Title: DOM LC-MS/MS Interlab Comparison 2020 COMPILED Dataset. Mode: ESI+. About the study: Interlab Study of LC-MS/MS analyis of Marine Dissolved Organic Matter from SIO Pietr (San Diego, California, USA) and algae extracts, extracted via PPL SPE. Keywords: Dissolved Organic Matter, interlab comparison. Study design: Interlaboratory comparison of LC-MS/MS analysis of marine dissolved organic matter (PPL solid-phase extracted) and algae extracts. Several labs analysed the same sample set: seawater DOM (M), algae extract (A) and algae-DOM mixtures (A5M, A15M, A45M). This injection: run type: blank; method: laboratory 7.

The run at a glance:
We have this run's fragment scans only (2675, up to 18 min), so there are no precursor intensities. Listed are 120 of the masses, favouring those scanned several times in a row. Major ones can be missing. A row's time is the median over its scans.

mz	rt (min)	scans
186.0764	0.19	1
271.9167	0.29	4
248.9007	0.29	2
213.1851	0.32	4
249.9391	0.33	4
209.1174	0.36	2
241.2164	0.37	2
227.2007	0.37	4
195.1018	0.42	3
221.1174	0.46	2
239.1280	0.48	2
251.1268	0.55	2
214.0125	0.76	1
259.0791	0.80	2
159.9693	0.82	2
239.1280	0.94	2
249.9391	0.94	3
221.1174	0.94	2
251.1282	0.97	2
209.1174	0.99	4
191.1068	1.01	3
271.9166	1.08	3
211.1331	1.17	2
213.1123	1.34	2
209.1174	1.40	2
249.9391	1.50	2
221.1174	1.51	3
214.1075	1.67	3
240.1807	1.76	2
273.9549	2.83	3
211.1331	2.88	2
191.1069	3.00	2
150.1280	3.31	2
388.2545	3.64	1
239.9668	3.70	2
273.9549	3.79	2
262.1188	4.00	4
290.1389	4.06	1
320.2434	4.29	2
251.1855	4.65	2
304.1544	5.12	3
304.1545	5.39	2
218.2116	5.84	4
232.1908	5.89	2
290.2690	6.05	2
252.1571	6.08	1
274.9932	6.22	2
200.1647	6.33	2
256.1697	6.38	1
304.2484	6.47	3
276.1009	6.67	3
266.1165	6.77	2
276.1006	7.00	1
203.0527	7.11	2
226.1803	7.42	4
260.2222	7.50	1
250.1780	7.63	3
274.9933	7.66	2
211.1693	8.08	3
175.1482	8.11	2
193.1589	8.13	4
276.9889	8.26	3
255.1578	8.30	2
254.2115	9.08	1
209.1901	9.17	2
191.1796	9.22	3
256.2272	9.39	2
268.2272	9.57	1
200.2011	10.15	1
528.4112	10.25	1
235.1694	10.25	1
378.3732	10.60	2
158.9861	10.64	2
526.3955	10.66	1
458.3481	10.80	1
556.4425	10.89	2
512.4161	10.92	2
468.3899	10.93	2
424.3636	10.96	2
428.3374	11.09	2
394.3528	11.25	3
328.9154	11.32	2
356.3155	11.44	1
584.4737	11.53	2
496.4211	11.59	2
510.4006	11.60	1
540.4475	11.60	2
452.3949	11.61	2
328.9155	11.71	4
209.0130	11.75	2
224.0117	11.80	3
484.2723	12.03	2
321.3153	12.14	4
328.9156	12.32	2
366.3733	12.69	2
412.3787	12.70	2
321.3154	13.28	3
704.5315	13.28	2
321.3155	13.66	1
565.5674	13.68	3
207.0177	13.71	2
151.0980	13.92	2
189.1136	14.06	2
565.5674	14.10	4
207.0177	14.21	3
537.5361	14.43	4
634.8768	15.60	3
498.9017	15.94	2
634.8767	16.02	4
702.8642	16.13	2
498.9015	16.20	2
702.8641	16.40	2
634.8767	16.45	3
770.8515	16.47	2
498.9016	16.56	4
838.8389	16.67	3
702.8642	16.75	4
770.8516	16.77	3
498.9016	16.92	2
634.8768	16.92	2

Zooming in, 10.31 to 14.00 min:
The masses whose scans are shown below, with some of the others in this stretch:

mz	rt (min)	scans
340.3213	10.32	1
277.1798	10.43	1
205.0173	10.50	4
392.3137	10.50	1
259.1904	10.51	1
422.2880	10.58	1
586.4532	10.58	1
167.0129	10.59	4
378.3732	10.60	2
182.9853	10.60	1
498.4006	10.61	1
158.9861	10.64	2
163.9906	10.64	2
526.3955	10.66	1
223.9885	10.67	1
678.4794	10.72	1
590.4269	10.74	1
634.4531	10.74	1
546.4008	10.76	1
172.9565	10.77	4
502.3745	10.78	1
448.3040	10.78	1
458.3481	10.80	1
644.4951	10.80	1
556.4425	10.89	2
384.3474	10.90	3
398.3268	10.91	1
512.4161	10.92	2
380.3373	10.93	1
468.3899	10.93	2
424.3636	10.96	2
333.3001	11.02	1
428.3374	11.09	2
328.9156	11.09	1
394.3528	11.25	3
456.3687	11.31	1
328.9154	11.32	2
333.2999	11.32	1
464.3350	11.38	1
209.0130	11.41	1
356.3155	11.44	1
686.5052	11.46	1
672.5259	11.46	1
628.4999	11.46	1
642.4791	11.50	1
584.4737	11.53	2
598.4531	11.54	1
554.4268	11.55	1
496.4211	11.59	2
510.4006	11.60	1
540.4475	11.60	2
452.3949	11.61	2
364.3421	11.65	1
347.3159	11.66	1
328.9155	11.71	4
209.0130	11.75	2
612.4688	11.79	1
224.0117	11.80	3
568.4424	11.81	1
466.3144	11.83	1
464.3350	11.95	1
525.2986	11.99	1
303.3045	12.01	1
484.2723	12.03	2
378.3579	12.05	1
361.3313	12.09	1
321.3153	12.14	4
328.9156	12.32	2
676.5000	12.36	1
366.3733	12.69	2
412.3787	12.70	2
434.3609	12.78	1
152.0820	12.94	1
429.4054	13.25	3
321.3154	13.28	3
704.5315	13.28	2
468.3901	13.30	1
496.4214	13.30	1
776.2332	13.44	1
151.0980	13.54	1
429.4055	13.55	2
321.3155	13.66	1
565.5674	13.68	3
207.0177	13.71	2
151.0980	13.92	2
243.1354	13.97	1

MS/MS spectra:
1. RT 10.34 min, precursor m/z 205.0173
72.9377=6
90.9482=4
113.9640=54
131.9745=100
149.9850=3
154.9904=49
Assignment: Reads as inorganic or metal-containing ion. Confidence 0.80.

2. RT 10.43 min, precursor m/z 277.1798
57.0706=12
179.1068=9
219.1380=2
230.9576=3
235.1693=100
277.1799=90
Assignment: Peaks explained: 235.1693 C15H23O2+, 179.1068 C11H15O2+, 57.0706 C4H9+. Tentatively (2,6-ditert-butyl-4-formylphenyl) acetate, CC(=O)Oc1c(C(C)(C)C)cc(C=O)cc1C(C)(C)C or a related isomer (C17H24O3, [M+H]+). Confidence 0.50.
Chance of each structure for C17H24O3 [M+H]+: (2,6-ditert-butyl-4-formylphenyl) acetate, CC(=O)Oc1c(C(C)(C)C)cc(C=O)cc1C(C)(C)C: 21% | (2,4-ditert-butyl-6-formylphenyl) acetate, CC(=O)Oc1c(C=O)cc(C(C)(C)C)cc1C(C)(C)C: 5% | (3,6-ditert-butyl-2-formylphenyl) acetate, CC(=O)Oc1c(C(C)(C)C)ccc(C(C)(C)C)c1C=O: 3% | CC(=O)OC=C1C=C(C(C)(C)C)C(=O)C(C(C)(C)C)=C1: 3% | none of these: 68%

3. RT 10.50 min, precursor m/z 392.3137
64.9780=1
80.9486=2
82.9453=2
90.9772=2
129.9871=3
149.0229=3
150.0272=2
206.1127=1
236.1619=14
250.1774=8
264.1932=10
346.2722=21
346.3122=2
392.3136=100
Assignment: Composition C22H43NNaO3+; not identified further. Another ion of the same compound would help confirm this. Confidence 0.90.

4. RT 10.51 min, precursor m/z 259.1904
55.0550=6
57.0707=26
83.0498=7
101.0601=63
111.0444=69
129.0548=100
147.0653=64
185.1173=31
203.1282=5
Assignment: Fragments: 147.0653 C6H11O4+, 129.0548 C6H9O3+, 111.0444 C6H7O2+, 101.0601 C5H9O2+. Level 2: dibutyladipate | C14H26O4 | [M+H]+ | CCCCOC(=O)CCCCC(=O)OCCCC A positional isomer or stereoisomer could give the same spectrum.

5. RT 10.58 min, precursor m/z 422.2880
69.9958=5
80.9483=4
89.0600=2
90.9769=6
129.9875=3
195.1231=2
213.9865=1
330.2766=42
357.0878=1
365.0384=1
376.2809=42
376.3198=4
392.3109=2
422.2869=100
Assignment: Best ion formula, uncertain: C22H41NNaO5+. Another ion of the same compound would help confirm this.

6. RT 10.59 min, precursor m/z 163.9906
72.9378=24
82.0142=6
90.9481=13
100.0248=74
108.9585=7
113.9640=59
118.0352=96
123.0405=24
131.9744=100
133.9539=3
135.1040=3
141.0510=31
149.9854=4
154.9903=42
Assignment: Reads as iron adduct ion (FeC5H6N3+). Confidence 0.89.

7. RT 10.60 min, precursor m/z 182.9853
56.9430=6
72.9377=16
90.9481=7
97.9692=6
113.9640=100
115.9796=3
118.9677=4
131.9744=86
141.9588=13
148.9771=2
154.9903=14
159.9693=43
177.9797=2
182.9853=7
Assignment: Reads as inorganic or metal-containing ion. Confidence 0.80.

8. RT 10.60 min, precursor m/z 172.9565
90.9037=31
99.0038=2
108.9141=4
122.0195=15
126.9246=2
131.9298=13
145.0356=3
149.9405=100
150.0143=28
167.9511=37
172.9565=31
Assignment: Reads as iron adduct ion (FeC4H6N2Cl+). Confidence 0.88.

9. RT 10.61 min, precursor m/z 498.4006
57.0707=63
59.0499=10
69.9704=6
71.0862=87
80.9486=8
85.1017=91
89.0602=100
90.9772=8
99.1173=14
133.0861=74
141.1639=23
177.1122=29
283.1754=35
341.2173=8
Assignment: Assigned ions: 283.1754 C12H27O7+, 133.0861 C6H13O3+, 89.0602 C4H9O2+, 85.1017 C6H13+, 71.0862 C5H11+, 57.0707 C4H9+. Tentatively CCCCCCCCCCCOCCOCCOCCOCCOCCOCCOCCO or a related isomer (C25H52O8, [M+NH4]+). Confidence 0.52. Class: Organooxygen compounds.

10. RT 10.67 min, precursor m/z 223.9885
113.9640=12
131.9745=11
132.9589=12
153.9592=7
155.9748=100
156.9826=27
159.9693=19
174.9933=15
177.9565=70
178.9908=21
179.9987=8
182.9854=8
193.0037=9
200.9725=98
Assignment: Reads as inorganic or metal-containing ion. Confidence 0.80.

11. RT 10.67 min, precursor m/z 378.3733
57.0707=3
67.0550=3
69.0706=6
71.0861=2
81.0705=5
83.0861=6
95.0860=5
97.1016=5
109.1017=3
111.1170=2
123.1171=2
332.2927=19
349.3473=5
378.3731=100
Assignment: Fragment formulas: 95.0860 C7H11+, 83.0861 C6H11+, 81.0705 C6H9+, 69.0706 C5H9+. Composition C25H48NO+; not identified further. Confidence 0.95.

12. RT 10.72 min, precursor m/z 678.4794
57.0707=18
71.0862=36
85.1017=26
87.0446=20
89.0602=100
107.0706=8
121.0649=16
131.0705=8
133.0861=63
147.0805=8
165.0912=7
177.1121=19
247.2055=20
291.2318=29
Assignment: Peaks explained: 133.0861 C6H13O3+, 89.0602 C4H9O2+. Composition C35H68NO11+; not identified further. Confidence 0.99.

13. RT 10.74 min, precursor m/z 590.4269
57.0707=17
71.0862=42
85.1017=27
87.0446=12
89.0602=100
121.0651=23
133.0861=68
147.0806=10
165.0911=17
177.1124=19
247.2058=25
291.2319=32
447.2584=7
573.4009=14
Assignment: Peaks explained: 291.2319 C19H31O2+, 71.0862 C5H11+. Tentatively CCCCCCCCCc1ccc(OCCOCCOCCOCCOCCOCCOCCOCCO)cc1 or a related isomer (C31H56O9, [M+NH4]+). Confidence 0.52. Class: Phenol ethers.
Chance of each structure for C31H56O9 [M+NH4]+: CCCCCCCCCc1ccc(OCCOCCOCCOCCOCCOCCOCCOCCO)cc1: 30% | CCCCCCC(C)(C)c1ccc(OCCOCCOCCOCCOCCOCCOCCOCCO)cc1: 20% | none of these: 50%

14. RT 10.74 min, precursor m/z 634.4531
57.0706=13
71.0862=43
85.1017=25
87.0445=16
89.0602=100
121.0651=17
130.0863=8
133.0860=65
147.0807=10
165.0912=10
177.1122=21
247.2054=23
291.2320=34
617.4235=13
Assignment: Assigned ions: 291.2320 C19H31O2+, 177.1122 C8H17O4+, 133.0860 C6H13O3+, 89.0602 C4H9O2+, 85.1017 C6H13+, 71.0862 C5H11+. Composition C33H64NO10+; not identified further. Confidence 1.00.

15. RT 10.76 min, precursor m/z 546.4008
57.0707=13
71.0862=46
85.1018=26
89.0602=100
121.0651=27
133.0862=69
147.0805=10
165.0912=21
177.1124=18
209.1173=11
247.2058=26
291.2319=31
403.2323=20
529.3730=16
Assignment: Assigned ions: 291.2319 C19H31O2+, 121.0651 C8H9O+, 71.0862 C5H11+. Tentatively CCCCCCCCCc1ccc(OCCOCCOCCOCCOCCOCCOCCO)cc1 or a related isomer (C29H52O8, [M+NH4]+). Confidence 0.52. Class: Benzene and substituted derivatives.
Chance of each structure for C29H52O8 [M+NH4]+: CCCCCCCCCc1ccc(OCCOCCOCCOCCOCCOCCOCCO)cc1: 22% | CCCCCCC(C)(C)c1ccc(OCCOCCOCCOCCOCCOCCOCCO)cc1: 18% | none of these: 60%

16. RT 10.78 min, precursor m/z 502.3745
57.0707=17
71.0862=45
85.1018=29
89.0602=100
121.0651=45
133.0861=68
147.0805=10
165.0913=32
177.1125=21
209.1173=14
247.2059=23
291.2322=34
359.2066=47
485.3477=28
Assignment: Likely formula C27H48O7 ([M+NH4]+, ion C27H52NO7+). Confidence 0.99. Class: Benzene and substituted derivatives.
Chance of each structure for C27H48O7 [M+NH4]+: CCCCCCC(C)(C)c1ccc(OCCOCCOCCOCCOCCOCCO)cc1: 21% | CCCCCCCCCc1ccc(OCCOCCOCCOCCOCCOCCO)cc1: 14% | none of these: 65%

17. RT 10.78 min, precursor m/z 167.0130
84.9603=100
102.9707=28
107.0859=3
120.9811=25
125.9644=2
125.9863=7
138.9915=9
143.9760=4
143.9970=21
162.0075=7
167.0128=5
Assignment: Reads as inorganic or metal-containing ion. Confidence 0.80.

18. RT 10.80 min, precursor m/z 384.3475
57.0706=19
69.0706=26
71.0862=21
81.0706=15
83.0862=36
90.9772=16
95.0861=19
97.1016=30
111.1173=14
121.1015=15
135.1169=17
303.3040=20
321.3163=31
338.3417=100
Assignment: Fragments: 321.3163 C22H41O+, 83.0862 C6H11+. Likely formula C23H45NO3 ([M+H]+, ion C23H46NO3+). Confidence 0.95.
Chance of each structure for C23H45NO3 [M+H]+: 23-amino-23-oxotricosanoic acid, NC(=O)CCCCCCCCCCCCCCCCCCCCCC(=O)O: 14% | none of these: 86%

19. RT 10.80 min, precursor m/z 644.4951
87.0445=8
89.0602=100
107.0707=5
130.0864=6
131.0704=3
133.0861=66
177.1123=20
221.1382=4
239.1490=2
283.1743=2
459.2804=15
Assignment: Peaks explained: 459.2804 C20H43O11+, 177.1123 C8H17O4+, 133.0861 C6H13O3+, 107.0707 C4H11O3+, 89.0602 C4H9O2+, 87.0445 C4H7O2+. Likely formula C32H66O11 ([M+NH4]+, ion C32H70NO11+). Confidence 0.90. Class: Organooxygen compounds.
Chance of each structure for C32H66O11 [M+NH4]+: CCCCCCCCCCCCOCCOCCOCCOCCOCCOCCOCCOCCOCCOCCO: 37% | CC(C)CC(C)CC(CC(C)C)OCCOCCOCCOCCOCCOCCOCCOCCOCCOCCO: 6% | CCCCCCCCCCC(C)OCCOCCOCCOCCOCCOCCOCCOCCOCCOCCO (in silico): 4% | none of these: 53%

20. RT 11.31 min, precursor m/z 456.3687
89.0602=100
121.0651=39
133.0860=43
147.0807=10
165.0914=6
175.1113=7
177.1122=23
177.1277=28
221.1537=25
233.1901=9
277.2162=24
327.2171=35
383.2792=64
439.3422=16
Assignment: Fragment formulas: 327.2171 C18H31O5+, 221.1537 C14H21O2+, 177.1277 C12H17O+, 121.0651 C8H9O+. Likely formula C26H46O5 ([M+NH4]+, ion C26H50NO5+). Confidence 0.95.

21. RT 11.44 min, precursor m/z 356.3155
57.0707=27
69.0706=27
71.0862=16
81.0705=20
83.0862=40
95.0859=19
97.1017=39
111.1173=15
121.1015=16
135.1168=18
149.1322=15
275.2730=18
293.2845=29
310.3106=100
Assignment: Composition C21H42NO3+; not identified further. Confidence 1.00.

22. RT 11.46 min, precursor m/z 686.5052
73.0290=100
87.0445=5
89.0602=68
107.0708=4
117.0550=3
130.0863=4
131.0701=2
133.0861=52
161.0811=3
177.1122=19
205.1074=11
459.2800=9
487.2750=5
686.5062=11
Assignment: Assigned product ions: 177.1122 C8H17O4+, 133.0861 C6H13O3+, 89.0602 C4H9O2+, 73.0290 C3H5O2+. Likely formula C34H68O12 ([M+NH4]+, ion C34H72NO12+). Confidence 0.95.
Chance of each structure for C34H68O12 [M+NH4]+: CCCCCCCCCCCCCOCCOCCOCCOCCOCCOCCOCCOCCOCCOCCC(=O)O: 17% | CCCCCCCCCCCCCOCCOCCOCCOCCOCCOCCOCCOCCOCCOCCOC=O (in silico): 12% | none of these: 71%

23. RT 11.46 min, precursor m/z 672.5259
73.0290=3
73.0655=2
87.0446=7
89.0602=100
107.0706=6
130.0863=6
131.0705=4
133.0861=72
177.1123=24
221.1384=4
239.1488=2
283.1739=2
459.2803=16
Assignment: Fragments: 459.2803 C20H43O11+, 177.1123 C8H17O4+, 133.0861 C6H13O3+, 89.0602 C4H9O2+. Likely formula C34H70O11 ([M+NH4]+, ion C34H74NO11+). Confidence 0.93. Class: Organooxygen compounds.
Chance of each structure for C34H70O11 [M+NH4]+: CCCCCCCCCCCCCCOCCOCCOCCOCCOCCOCCOCCOCCOCCOCCO: 28% | CCCCCCCCCCCCC(C)OCCOCCOCCOCCOCCOCCOCCOCCOCCOCCO (in silico): 5% | none of these: 67%

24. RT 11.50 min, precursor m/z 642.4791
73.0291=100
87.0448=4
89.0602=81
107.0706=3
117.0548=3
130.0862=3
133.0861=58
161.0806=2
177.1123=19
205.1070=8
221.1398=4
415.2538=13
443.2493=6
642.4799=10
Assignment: Fragments: 89.0602 C4H9O2+, 73.0291 C3H5O2+. Likely formula C32H64O11 ([M+NH4]+, ion C32H68NO11+). Confidence 0.93.
Chance of each structure for C32H64O11 [M+NH4]+: CCCCCCCCCCCCCOCCOCCOCCOCCOCCOCCOCCOCCOCCOC=O (in silico): 5% | CCCCCCCCCCCCCC(=O)OCCOCCOCCOCCOCCOCCOCCOCCOCCO: 4% | CCCCCCCCCCCCOCCOCCOCCOCCOCCOCCOCCOCCOCCOC(C)=O: 4% | none of these: 87%

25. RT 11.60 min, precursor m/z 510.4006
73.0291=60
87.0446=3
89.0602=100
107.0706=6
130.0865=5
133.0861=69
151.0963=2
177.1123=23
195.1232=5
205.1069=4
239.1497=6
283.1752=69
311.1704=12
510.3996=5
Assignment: Assigned product ions: 283.1752 C12H27O7+, 133.0861 C6H13O3+, 89.0602 C4H9O2+, 73.0291 C3H5O2+. Likely formula C26H52O8 ([M+NH4]+, ion C26H56NO8+). Confidence 0.98.
Chance of each structure for C26H52O8 [M+NH4]+: CCCCCCCCCCCCCC(=O)OCCOCCOCCOCCOCCOCCO: 13% | none of these: 87%

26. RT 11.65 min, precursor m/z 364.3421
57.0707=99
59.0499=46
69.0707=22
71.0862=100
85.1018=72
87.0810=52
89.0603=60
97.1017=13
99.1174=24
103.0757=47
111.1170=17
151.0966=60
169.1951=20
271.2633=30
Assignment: Fragments: 151.0966 C6H15O4+, 103.0757 C5H11O2+, 87.0810 C5H11O+, 85.1018 C6H13+, 71.0862 C5H11+, 57.0707 C4H9+. Likely formula C20H42O4 ([M+NH4]+, ion C20H46NO4+). Confidence 0.96.

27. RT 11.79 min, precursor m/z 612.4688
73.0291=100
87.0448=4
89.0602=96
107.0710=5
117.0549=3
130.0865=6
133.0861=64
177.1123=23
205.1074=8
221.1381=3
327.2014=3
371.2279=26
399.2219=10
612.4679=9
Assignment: Peaks explained: 371.2279 C16H35O9+, 133.0861 C6H13O3+, 89.0602 C4H9O2+, 73.0291 C3H5O2+. Likely formula C31H62O10 ([M+NH4]+, ion C31H66NO10+). Confidence 0.93.

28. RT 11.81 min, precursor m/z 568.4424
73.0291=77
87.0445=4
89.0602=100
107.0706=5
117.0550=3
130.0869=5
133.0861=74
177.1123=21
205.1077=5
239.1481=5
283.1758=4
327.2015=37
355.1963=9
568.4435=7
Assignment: Peaks explained: 327.2015 C14H31O8+, 133.0861 C6H13O3+, 89.0602 C4H9O2+, 73.0291 C3H5O2+. Likely formula C29H58O9 ([M+NH4]+, ion C29H62NO9+). Confidence 0.95.

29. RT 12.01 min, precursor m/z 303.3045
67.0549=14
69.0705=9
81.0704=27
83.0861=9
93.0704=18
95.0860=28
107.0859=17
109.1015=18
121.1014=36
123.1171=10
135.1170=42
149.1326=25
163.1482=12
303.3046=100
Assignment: Fragment formulas: 149.1326 C11H17+, 135.1170 C10H15+, 121.1014 C9H13+, 109.1015 C8H13+, 95.0860 C7H11+, 81.0704 C6H9+. Composition C22H39+; not identified further. Possibly formed in the source. Confidence 0.98.

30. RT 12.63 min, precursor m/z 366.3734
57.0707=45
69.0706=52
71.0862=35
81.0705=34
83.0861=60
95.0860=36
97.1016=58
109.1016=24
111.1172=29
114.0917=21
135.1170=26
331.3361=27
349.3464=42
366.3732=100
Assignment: Fragment formulas: 97.1016 C7H13+, 83.0861 C6H11+, 69.0706 C5H9+. Composition C24H48NO+; not identified further. Confidence 1.00. Class: Fatty Acyls.

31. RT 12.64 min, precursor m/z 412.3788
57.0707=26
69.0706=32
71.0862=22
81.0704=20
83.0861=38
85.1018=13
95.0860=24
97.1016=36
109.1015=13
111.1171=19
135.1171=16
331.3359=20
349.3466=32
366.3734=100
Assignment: Peaks explained: 366.3734 C24H48NO+, 349.3466 C24H45O+, 97.1016 C7H13+, 83.0861 C6H11+, 69.0706 C5H9+, 57.0707 C4H9+. Likely formula C25H49NO3 ([M+H]+, ion C25H50NO3+). Confidence 0.98. Class: Fatty Acyls.
Chance of each structure for C25H49NO3 [M+H]+: 25-amino-25-oxopentacosanoic acid, NC(=O)CCCCCCCCCCCCCCCCCCCCCCCC(=O)O: 10% | none of these: 90%

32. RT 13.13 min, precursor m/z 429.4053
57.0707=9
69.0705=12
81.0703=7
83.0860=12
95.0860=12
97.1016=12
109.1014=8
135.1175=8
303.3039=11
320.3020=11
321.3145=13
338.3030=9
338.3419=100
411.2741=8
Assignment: Assigned ions: 338.3419 C22H44NO+, 95.0860 C7H11+. Composition C25H53N2O3+; not identified further. Confidence 0.97.

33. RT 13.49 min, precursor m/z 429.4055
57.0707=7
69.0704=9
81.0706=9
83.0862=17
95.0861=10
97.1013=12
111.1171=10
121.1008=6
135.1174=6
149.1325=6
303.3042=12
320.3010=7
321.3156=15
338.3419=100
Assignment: Peaks explained: 338.3419 C22H44NO+, 321.3156 C22H41O+, 111.1171 C8H15+, 97.1013 C7H13+, 95.0861 C7H11+, 83.0862 C6H11+. Composition C25H53N2O3+; not identified further. Confidence 0.97.

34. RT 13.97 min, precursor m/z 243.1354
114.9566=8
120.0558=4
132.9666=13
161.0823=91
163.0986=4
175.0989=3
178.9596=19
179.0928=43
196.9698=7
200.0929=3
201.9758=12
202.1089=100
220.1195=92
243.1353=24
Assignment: Composition C12H15N6+; not identified further. Another ion of the same compound would help confirm this. Confidence 0.98.

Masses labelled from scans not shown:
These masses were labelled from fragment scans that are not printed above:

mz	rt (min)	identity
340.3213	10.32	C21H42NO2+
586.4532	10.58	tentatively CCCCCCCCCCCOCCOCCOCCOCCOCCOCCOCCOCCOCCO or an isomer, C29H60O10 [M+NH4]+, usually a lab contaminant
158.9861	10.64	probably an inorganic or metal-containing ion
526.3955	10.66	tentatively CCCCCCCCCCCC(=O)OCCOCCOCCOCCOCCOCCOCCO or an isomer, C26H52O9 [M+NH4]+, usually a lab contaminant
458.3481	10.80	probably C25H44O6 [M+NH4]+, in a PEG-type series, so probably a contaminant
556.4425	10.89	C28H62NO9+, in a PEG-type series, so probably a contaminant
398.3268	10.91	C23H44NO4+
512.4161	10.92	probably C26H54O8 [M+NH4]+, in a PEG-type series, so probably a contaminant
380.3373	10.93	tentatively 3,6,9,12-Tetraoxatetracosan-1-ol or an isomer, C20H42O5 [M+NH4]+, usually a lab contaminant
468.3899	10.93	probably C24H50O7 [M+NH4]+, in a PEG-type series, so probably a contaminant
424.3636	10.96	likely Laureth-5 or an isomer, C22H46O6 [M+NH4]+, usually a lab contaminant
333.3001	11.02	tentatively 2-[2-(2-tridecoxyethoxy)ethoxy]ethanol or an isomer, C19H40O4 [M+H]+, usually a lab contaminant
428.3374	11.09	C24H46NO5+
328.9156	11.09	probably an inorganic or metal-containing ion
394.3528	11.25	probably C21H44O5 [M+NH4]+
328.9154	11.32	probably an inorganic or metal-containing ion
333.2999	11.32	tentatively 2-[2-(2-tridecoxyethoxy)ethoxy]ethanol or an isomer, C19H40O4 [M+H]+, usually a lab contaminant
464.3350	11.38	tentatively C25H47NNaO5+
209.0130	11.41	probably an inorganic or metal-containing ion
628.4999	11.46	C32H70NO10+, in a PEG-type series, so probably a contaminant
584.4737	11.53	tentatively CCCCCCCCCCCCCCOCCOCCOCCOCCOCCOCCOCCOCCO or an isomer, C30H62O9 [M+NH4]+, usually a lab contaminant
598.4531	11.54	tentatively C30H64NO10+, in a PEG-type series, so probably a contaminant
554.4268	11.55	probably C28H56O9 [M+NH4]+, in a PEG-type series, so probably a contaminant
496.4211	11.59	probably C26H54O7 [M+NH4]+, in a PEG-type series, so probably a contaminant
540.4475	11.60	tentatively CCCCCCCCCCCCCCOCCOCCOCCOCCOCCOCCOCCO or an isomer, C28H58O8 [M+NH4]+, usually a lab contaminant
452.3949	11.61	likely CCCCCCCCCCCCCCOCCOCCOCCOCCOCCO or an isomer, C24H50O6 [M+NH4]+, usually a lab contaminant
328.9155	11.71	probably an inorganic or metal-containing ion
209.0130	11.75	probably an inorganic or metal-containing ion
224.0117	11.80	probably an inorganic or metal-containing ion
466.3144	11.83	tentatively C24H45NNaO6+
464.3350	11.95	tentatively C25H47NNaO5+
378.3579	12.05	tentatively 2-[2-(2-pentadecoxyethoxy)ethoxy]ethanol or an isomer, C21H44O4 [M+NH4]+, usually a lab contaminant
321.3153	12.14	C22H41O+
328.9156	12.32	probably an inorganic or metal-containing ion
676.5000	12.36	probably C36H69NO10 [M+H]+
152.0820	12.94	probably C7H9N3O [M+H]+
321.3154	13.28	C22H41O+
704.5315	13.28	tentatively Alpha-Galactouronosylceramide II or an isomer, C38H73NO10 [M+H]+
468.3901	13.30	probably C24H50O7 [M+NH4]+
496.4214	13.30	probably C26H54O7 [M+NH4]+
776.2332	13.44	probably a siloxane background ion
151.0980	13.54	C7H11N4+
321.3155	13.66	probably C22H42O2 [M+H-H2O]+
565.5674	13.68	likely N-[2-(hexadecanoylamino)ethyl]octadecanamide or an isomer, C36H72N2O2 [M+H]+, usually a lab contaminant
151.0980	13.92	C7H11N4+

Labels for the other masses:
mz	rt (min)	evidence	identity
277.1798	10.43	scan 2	tentatively (2,6-ditert-butyl-4-formylphenyl) acetate or an isomer, C17H24O3 [M+H]+, usually a lab contaminant
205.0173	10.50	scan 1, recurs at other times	probably an inorganic or metal-containing ion (perhaps background, or a peak's tail)
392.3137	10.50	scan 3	probably C22H43NNaO3+
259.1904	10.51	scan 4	putatively dibutyladipate, C14H26O4 [M+H]+, usually a lab contaminant
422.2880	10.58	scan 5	tentatively C22H41NNaO5+
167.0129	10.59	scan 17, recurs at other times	probably an inorganic or metal-containing ion (perhaps background, or a peak's tail)
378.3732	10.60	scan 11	C25H48NO+
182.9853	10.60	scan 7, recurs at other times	probably an inorganic or metal-containing ion (perhaps background, or a peak's tail)
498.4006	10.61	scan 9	tentatively CCCCCCCCCCCOCCOCCOCCOCCOCCOCCOCCO or an isomer, C25H52O8 [M+NH4]+, usually a lab contaminant
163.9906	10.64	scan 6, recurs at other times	probably an iron adduct ion (perhaps background, or a peak's tail)
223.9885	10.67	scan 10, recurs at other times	probably an inorganic or metal-containing ion (perhaps background, or a peak's tail)
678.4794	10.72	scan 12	C35H68NO11+, in a PEG-type series, so probably a contaminant
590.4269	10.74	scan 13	tentatively CCCCCCCCCc1ccc(OCCOCCOCCOCCOCCOCCOCCOCCO)cc1 or an isomer, C31H56O9 [M+NH4]+, usually a lab contaminant
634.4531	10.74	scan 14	C33H64NO10+, in a PEG-type series, so probably a contaminant
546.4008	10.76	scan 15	tentatively CCCCCCCCCc1ccc(OCCOCCOCCOCCOCCOCCOCCO)cc1 or an isomer, C29H52O8 [M+NH4]+, usually a lab contaminant
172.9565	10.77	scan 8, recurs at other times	probably an iron adduct ion (perhaps background, or a peak's tail)
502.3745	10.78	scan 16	probably C27H48O7 [M+NH4]+, in a PEG-type series, so probably a contaminant
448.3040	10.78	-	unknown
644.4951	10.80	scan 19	probably C32H66O11 [M+NH4]+, in a PEG-type series, so probably a contaminant
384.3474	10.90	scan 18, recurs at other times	probably C23H45NO3 [M+H]+ (perhaps background, or a peak's tail)
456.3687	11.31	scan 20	probably C26H46O5 [M+NH4]+
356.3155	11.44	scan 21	C21H42NO3+
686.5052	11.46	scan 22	probably C34H68O12 [M+NH4]+, in a PEG-type series, so probably a contaminant
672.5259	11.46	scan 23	probably C34H70O11 [M+NH4]+, in a PEG-type series, so probably a contaminant
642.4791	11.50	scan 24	probably C32H64O11 [M+NH4]+, in a PEG-type series, so probably a contaminant
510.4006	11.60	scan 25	probably C26H52O8 [M+NH4]+, in a PEG-type series, so probably a contaminant
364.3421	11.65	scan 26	probably C20H42O4 [M+NH4]+
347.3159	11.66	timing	probably [M+H]+ of the molecule that gives 364.3421 (C20H42O4)
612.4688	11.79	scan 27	probably C31H62O10 [M+NH4]+
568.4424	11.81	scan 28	probably C29H58O9 [M+NH4]+
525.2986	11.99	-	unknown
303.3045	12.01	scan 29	C22H39+
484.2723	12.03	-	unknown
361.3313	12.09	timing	probably [M+H]+ of the molecule that gives 378.3579 (tentatively 2-[2-(2-pentadecoxyethoxy)ethoxy]ethanol or an isomer), usually a lab contaminant
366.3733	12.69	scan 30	C24H48NO+
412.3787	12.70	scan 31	probably C25H49NO3 [M+H]+
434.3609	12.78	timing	probably [M+Na]+ of the molecule that gives 412.3787 (C25H49NO3)
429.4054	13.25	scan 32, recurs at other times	C25H53N2O3+ (perhaps background, or a peak's tail)
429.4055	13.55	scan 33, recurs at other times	C25H53N2O3+ (perhaps background, or a peak's tail)
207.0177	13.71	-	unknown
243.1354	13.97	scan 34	probably C12H15N6+

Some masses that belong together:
- At 11.65 min, 2 masses probably come from one molecule, C20H42O4: 364.3421 [M+NH4]+ and 347.3159 [M+H]+.
- At 12.05 min, 2 masses probably come from one molecule, tentatively 2-[2-(2-pentadecoxyethoxy)ethoxy]ethanol or an isomer (C21H44O4), usually a lab contaminant: 378.3579 [M+NH4]+ and 361.3313 [M+H]+.
- At 12.70 min, 2 masses probably come from one molecule, C25H49NO3: 412.3787 [M+H]+ and 434.3609 [M+Na]+.